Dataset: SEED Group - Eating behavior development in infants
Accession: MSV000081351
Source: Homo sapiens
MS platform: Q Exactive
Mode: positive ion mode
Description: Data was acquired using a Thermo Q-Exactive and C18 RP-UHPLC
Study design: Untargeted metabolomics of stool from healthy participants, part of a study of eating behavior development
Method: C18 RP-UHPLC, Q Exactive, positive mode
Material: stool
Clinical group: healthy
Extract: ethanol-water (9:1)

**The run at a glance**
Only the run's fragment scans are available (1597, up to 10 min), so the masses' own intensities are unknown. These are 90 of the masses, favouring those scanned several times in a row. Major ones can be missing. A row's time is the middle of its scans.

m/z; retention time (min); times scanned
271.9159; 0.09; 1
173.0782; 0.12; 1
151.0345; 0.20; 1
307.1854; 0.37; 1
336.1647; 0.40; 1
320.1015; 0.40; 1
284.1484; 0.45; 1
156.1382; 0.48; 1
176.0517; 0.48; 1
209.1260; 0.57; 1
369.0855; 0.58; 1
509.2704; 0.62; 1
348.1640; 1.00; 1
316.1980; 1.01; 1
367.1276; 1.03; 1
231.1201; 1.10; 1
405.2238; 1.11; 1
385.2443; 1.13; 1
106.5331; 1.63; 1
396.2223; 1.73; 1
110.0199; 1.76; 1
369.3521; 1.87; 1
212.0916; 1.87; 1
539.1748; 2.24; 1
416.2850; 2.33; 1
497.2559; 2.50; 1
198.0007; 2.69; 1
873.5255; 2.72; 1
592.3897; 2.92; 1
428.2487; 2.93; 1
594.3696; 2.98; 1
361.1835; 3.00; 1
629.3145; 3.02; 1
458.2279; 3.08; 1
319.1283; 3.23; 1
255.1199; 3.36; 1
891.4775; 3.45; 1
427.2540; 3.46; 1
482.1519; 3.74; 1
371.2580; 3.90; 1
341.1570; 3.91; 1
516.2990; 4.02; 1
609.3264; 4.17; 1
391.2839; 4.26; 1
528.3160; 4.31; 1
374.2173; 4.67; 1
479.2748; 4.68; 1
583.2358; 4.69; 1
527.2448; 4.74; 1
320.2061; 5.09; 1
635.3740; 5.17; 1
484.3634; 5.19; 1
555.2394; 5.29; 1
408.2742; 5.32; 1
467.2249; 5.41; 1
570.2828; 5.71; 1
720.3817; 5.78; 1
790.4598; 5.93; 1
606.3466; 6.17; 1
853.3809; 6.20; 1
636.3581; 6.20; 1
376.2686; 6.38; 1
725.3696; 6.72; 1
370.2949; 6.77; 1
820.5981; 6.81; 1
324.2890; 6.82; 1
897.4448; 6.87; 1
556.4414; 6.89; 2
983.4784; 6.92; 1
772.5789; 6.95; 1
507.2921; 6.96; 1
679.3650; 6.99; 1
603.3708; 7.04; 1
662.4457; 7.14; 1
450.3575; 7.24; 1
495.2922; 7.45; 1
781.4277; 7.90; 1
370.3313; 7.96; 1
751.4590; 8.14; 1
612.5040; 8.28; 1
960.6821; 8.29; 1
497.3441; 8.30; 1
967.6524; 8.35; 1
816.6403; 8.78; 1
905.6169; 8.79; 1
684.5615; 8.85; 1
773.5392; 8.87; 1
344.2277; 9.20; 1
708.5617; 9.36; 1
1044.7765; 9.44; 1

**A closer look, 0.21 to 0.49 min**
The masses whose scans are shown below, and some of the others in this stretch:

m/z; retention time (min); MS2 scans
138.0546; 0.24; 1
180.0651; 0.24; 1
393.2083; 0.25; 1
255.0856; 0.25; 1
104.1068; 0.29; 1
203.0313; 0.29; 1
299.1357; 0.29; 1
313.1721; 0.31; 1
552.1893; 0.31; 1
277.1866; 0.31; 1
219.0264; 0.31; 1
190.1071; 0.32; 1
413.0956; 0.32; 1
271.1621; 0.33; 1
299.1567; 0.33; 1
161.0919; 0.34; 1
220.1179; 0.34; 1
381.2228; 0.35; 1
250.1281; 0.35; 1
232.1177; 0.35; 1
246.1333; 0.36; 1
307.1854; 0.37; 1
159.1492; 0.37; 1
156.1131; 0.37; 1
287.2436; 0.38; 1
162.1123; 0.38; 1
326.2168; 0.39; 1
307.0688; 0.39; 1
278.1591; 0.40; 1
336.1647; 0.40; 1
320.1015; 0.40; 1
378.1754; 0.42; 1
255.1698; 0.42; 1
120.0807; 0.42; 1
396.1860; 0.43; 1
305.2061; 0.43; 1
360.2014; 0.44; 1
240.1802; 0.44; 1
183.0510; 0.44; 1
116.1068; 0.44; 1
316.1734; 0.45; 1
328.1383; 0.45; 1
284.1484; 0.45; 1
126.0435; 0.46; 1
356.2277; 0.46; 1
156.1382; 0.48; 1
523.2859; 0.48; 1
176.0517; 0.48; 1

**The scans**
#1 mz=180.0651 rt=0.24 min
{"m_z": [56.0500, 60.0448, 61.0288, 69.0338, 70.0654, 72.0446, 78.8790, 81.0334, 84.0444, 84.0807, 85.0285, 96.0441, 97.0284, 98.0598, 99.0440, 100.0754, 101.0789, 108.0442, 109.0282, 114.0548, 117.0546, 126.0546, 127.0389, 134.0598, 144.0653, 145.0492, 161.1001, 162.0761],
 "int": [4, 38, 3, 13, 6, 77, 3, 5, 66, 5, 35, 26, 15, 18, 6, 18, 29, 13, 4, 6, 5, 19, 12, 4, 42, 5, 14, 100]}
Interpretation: The ion is C9H10NO3+. A better scan would help confirm this.
Peak formulas, by exact mass:
  134.0598 C8H8NO+
  127.0389 C6H7O3+
  126.0546 C6H8NO2+
  114.0548 C5H8NO2+
  109.0282 C6H5O2+
  108.0442 C6H6NO+
  99.0440 C5H7O2+
  98.0598 C5H8NO+
  97.0284 C5H5O2+
  96.0441 C5H6NO+
  85.0285 C4H5O2+
  84.0444 C4H6NO+
  81.0334 C5H5O+
  72.0446 C3H6NO+
  69.0338 C4H5O+
  60.0448 C2H6NO+
  56.0500 C3H6N+

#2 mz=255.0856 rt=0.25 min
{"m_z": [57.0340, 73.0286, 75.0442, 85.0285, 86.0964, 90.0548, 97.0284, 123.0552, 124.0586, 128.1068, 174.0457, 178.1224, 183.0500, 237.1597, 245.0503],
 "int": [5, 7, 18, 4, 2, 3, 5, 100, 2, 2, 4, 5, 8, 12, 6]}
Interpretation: The ion is C12H15O6+. A better scan would help confirm this. Much of the strong signal is not assigned to this ion.

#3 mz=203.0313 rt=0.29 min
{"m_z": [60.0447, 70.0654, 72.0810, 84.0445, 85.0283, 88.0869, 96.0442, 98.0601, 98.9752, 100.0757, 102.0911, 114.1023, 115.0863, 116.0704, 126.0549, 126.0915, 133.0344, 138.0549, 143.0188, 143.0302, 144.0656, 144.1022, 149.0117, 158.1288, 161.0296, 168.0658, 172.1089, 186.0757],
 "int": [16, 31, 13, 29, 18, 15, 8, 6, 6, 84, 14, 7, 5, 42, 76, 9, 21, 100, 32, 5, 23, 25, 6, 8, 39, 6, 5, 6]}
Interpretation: By mass alone: 126.0549 C6H8NO2+, 98.0601 C5H8NO+, 96.0442 C5H6NO+, 85.0283 C4H5O2+, 84.0445 C4H6NO+, 70.0654 C4H8N+, 60.0447 C2H6NO+. Possible markers: 84.0445 (glutamate or glutamine fragment), 70.0654 (proline immonium). No confident formula. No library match.

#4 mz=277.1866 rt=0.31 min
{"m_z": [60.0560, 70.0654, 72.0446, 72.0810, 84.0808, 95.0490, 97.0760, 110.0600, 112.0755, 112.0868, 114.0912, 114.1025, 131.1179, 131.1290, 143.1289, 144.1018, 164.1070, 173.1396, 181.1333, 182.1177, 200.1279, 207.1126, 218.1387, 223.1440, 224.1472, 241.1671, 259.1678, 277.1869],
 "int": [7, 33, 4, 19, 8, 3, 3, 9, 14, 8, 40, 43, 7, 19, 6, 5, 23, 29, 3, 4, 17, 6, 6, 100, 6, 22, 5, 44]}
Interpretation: Ion C11H25N4O4+, likely [M+H]+ of C11H24N4O4; structure open. A better scan would help confirm this.
Peak formulas, by exact mass:
  277.1869 C11H25N4O4+ precursor
  218.1387 C10H20NO4+
  200.1279 C10H18NO3+
  173.1396 C7H17N4O+
  164.1070 C10H14NO+
  144.1018 C7H14NO2+
  143.1289 C6H15N4+
  131.1290 C5H15N4+
  131.1179 C6H15N2O+
  114.1025 C5H12N3+
  114.0912 C6H12NO+
  112.0868 C5H10N3+
  112.0755 C6H10NO+
  110.0600 C6H8NO+
  84.0808 C5H10N+
  72.0810 C4H10N+
  70.0654 C4H8N+

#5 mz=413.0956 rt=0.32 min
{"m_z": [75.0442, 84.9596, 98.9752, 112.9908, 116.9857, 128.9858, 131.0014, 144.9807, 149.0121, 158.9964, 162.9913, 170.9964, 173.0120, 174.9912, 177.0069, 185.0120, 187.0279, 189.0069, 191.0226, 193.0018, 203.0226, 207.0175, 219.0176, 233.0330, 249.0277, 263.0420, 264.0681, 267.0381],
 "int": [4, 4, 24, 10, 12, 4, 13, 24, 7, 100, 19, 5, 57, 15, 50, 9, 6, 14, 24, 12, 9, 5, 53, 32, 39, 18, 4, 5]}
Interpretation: Likely metal adduct ion.

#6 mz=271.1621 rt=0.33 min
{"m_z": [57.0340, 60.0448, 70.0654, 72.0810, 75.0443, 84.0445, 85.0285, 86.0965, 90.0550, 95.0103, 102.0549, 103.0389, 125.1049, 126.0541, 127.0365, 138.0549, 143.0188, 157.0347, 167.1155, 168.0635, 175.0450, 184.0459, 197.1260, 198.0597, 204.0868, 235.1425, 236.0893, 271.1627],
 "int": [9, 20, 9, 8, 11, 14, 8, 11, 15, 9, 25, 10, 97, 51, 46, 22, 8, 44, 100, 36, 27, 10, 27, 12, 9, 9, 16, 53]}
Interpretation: Ion C11H24N2NaO4+, likely [M+Na]+ of C11H24N2O4; structure open. A better scan would help confirm this.
Chance of each structure for C11H24N2O4 [M+Na]+:
  CC1OC(NCCCCCN)C(O)C(O)C1O (in silico) 10%
  not listed 90%
Peak formulas, by exact mass:
  271.1627 C11H24N2NaO4+ precursor
  197.1260 C8H18N2NaO2+
  168.0635 C6H11NNaO3+
  167.1155 C7H16N2NaO+
  138.0549 C7H8NO2+
  127.0365 C4H8NaO3+
  126.0541 C6H8NO2+
  125.1049 C5H14N2Na+
  103.0389 C4H7O3+
  102.0549 C4H8NO2+
  95.0103 C3H4NaO2+
  90.0550 C3H8NO2+
  86.0965 C5H12N+
  85.0285 C4H5O2+
  84.0445 C4H6NO+
  75.0443 C3H7O2+
  72.0810 C4H10N+
  70.0654 C4H8N+
  60.0448 C2H6NO+
  57.0340 C3H5O+

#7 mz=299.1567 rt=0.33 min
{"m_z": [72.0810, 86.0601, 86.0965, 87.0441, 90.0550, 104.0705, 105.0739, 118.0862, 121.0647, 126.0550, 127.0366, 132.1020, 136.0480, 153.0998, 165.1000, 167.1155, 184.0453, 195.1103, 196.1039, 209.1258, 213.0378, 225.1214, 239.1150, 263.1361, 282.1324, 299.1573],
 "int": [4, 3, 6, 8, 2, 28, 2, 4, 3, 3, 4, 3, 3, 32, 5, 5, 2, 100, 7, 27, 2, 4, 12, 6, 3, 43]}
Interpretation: Neutral losses: C6H10O4 to 153.0998. By mass alone: 104.0705 C4H10NO2+, 87.0441 C4H7O2+, 86.0965 C5H12N+. Candidate ion formulas, none certain: C12H24N2NaO5+, score 0.09. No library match.

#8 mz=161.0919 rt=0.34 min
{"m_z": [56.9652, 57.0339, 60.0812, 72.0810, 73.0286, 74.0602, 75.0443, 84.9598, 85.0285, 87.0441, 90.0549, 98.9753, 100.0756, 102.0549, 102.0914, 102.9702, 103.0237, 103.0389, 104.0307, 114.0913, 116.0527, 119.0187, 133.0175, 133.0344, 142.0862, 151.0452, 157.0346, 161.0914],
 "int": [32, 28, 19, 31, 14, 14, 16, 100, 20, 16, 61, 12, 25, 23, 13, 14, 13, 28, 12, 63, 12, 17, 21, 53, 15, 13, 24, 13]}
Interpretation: Ion C6H13N2O3+, likely [M+H]+ of C6H12N2O3; structure open.

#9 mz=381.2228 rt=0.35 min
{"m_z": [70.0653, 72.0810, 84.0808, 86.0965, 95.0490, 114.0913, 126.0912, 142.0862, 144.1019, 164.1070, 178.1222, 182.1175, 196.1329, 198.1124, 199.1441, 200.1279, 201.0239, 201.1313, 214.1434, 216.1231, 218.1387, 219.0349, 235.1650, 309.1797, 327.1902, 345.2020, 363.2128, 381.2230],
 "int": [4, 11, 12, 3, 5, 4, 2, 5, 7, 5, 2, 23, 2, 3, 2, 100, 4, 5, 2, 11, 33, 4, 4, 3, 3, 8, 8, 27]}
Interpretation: Candidate ion formulas, none certain: C16H33N2O8+, score 0.72. If right, neutral C16H32N2O8, [M+H]+. Assuming C16H33N2O8+: assigned product ions: 363.2128 C16H31N2O7+, 345.2020 C16H29N2O6+, 235.1650 C10H23N2O4+, 218.1387 C10H20NO4+, 216.1231 C10H18NO4+, 200.1279 C10H18NO3+, 182.1175 C10H16NO2+, 164.1070 C10H14NO+, 144.1019 C7H14NO2+, 142.0862 C7H12NO2+, 95.0490 C6H7O+, 84.0808 C5H10N+, 72.0810 C4H10N+, 70.0653 C4H8N+. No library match.

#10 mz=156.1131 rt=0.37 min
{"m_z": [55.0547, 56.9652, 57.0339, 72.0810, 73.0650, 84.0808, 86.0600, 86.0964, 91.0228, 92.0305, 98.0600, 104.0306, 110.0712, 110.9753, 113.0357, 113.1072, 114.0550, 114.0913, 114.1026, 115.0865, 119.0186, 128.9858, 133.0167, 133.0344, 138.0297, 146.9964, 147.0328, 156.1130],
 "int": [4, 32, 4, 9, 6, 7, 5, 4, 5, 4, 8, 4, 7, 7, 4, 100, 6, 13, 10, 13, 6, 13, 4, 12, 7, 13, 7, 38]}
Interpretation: Ion C7H14N3O+, likely [M+H]+ of C7H13N3O; structure open.
Peak formulas, by exact mass:
  156.1130 C7H14N3O+ precursor
  115.0865 C5H11N2O+
  114.1026 C5H12N3+
  114.0913 C6H12NO+
  113.1072 C6H13N2+
  110.0712 C5H8N3+
  98.0600 C5H8NO+
  86.0964 C5H12N+
  86.0600 C4H8NO+
  84.0808 C5H10N+
  73.0650 C4H9O+
  72.0810 C4H10N+
  57.0339 C3H5O+

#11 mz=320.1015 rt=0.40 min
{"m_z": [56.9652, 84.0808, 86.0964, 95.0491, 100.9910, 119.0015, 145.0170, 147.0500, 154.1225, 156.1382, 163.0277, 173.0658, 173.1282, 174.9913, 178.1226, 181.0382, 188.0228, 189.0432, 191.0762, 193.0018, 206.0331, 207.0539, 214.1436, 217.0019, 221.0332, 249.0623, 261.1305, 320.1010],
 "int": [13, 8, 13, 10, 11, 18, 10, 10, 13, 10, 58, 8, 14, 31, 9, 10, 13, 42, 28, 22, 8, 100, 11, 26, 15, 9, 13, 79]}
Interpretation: By mass alone: 173.1282 C8H17N2O2+, 156.1382 C9H18NO+, 154.1225 C9H16NO+, 95.0491 C6H7O+, 86.0964 C5H12N+, 84.0808 C5H10N+. Candidate ion formulas, none certain: C9H24NO7P2+, score 0.38. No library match.

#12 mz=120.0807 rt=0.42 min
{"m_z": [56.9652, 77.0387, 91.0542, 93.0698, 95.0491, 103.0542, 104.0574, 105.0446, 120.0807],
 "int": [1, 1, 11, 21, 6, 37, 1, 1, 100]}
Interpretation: The ion is C8H10N+.
Peak formulas, by exact mass:
  120.0807 C8H10N+ precursor
  103.0542 C8H7+
  93.0698 C7H9+
  91.0542 C7H7+

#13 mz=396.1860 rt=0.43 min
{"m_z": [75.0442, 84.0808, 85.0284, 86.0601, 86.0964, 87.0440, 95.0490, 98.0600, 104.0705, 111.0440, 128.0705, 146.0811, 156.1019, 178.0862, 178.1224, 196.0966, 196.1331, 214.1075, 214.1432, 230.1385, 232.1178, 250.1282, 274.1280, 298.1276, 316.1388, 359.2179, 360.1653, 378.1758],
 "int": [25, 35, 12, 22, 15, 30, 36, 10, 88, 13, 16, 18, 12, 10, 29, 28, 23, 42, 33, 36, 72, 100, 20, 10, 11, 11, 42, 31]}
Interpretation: The ion is C16H30NO10+.
Peak formulas, by exact mass:
  378.1758 C16H28NO9+
  360.1653 C16H26NO8+
  316.1388 C14H22NO7+
  298.1276 C14H20NO6+
  274.1280 C12H20NO6+
  250.1282 C10H20NO6+
  232.1178 C10H18NO5+
  230.1385 C11H20NO4+
  214.1432 C11H20NO3+
  214.1075 C10H16NO4+
  196.1331 C11H18NO2+
  196.0966 C10H14NO3+
  178.1224 C11H16NO+
  178.0862 C10H12NO2+
  156.1019 C8H14NO2+
  146.0811 C6H12NO3+
  128.0705 C6H10NO2+
  111.0440 C6H7O2+
  104.0705 C4H10NO2+
  98.0600 C5H8NO+
  95.0490 C6H7O+
  87.0440 C4H7O2+
  86.0964 C5H12N+
  86.0601 C4H8NO+
  85.0284 C4H5O2+
  84.0808 C5H10N+
  75.0442 C3H7O2+

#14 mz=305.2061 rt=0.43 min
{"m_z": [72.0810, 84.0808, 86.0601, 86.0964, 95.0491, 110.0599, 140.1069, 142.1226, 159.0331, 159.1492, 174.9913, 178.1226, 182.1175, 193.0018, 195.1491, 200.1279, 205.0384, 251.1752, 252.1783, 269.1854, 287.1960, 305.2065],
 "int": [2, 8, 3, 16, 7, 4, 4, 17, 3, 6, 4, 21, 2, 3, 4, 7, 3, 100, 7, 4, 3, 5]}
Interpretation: Ion formula probably C14H29N2O5+.
Peak formulas, by exact mass:
  305.2065 C14H29N2O5+ precursor
  269.1854 C14H25N2O3+
  251.1752 C14H23N2O2+
  200.1279 C10H18NO3+
  178.1226 C11H16NO+
  159.1492 C8H19N2O+
  142.1226 C8H16NO+
  110.0599 C6H8NO+
  95.0491 C6H7O+
  86.0964 C5H12N+
  84.0808 C5H10N+

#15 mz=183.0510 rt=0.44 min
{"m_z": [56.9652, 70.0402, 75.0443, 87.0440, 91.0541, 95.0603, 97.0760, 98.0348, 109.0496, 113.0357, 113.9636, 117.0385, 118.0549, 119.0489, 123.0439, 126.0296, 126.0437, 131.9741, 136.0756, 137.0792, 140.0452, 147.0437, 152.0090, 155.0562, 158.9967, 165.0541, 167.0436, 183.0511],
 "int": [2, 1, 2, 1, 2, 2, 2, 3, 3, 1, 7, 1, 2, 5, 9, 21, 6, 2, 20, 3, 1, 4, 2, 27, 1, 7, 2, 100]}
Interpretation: Ion C6H7N4O3+, likely [M+H]+ of C6H6N4O3; structure open.

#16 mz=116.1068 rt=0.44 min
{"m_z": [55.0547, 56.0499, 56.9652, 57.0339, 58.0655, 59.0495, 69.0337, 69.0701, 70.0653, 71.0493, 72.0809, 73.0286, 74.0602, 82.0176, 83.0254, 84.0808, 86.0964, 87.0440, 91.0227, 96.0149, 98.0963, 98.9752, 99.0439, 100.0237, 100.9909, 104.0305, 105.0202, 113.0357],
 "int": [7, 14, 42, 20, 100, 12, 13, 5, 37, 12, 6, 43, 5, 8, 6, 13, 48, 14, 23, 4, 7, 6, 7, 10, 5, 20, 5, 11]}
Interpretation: The ion is C6H14NO+. Possibly formed in the source.
Peak formulas, by exact mass:
  98.0963 C6H12N+
  86.0964 C5H12N+
  84.0808 C5H10N+
  74.0602 C3H8NO+
  72.0809 C4H10N+
  71.0493 C4H7O+
  70.0653 C4H8N+
  69.0701 C5H9+
  59.0495 C3H7O+
  58.0655 C3H8N+
  57.0339 C3H5O+
  56.0499 C3H6N+
  55.0547 C4H7+

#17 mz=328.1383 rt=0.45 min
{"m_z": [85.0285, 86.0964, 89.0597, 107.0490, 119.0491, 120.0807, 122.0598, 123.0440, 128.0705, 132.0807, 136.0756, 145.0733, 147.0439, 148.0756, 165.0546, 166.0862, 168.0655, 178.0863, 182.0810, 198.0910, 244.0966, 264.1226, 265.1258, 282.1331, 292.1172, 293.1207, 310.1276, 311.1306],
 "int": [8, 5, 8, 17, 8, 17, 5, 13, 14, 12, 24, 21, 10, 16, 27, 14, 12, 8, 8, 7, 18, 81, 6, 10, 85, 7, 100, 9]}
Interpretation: Ion C15H22NO7+, likely [M+H]+ of C15H21NO7; structure open.
Peak formulas, by exact mass:
  310.1276 C15H20NO6+
  292.1172 C15H18NO5+
  282.1331 C14H20NO5+
  264.1226 C14H18NO4+
  244.0966 C14H14NO3+
  198.0910 C13H12NO+
  182.0810 C9H12NO3+
  178.0863 C10H12NO2+
  168.0655 C8H10NO3+
  166.0862 C9H12NO2+
  165.0546 C9H9O3+
  148.0756 C9H10NO+
  147.0439 C9H7O2+
  136.0756 C8H10NO+
  132.0807 C9H10N+
  128.0705 C6H10NO2+
  123.0440 C7H7O2+
  122.0598 C7H8NO+
  120.0807 C8H10N+
  119.0491 C8H7O+
  107.0490 C7H7O+
  89.0597 C4H9O2+
  86.0964 C5H12N+
  85.0285 C4H5O2+

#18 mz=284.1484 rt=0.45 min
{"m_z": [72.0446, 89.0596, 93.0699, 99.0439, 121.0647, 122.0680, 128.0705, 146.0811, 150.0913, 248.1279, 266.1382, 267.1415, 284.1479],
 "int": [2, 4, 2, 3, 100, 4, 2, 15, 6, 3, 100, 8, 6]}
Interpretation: Ion C14H22NO5+, likely [M+H]+ of C14H21NO5; structure open.
Peak formulas, by exact mass:
  284.1479 C14H22NO5+ precursor
  266.1382 C14H20NO4+
  150.0913 C9H12NO+
  146.0811 C6H12NO3+
  121.0647 C8H9O+

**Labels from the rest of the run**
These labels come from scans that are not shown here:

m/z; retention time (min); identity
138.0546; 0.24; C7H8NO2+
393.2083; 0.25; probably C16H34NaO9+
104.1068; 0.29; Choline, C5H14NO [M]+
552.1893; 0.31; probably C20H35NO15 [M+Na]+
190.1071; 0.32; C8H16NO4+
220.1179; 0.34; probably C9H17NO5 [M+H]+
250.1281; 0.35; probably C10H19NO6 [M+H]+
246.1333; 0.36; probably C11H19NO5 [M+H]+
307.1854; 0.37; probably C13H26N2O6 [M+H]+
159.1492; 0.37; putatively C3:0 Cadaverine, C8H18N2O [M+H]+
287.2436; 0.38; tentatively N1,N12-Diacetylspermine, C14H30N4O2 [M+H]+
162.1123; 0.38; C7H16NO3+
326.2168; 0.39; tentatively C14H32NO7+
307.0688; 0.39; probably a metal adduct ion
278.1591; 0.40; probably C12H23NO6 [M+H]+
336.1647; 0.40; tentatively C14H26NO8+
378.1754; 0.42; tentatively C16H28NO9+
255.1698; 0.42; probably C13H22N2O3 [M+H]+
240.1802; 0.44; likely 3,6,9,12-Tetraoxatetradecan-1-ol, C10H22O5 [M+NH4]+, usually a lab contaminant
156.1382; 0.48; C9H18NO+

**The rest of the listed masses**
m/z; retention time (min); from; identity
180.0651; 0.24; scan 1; probably C9H10NO3+
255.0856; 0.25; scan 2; probably C12H15O6+ (the spectrum may be mixed)
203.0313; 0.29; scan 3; no label
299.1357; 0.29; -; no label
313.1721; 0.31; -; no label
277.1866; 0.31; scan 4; probably C11H24N4O4 [M+H]+
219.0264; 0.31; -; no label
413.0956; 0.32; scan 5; probably a metal adduct ion
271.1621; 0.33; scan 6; probably C11H24N2O4 [M+Na]+
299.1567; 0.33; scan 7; no label
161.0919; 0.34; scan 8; probably C6H12N2O3 [M+H]+
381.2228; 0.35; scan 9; no label
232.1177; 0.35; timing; probably [M+H-H2O]+ of the molecule that gives 250.1281 (C10H19NO6)
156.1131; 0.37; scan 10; probably C7H13N3O [M+H]+
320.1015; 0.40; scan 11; no label
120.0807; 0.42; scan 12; C8H10N+
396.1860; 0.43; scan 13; C16H30NO10+
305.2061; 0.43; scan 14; tentatively C14H29N2O5+
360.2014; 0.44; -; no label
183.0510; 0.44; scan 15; probably C6H6N4O3 [M+H]+
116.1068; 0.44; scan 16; C6H14NO+
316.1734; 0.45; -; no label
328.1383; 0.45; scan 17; probably C15H21NO7 [M+H]+
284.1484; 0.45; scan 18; probably C14H21NO5 [M+H]+
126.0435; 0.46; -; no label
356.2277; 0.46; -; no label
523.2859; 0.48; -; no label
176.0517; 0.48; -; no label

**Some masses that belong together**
- At 0.35 min, 2 masses probably come from one molecule, C10H19NO6: 250.1281 [M+H]+ and 232.1177 [M+H-H2O]+.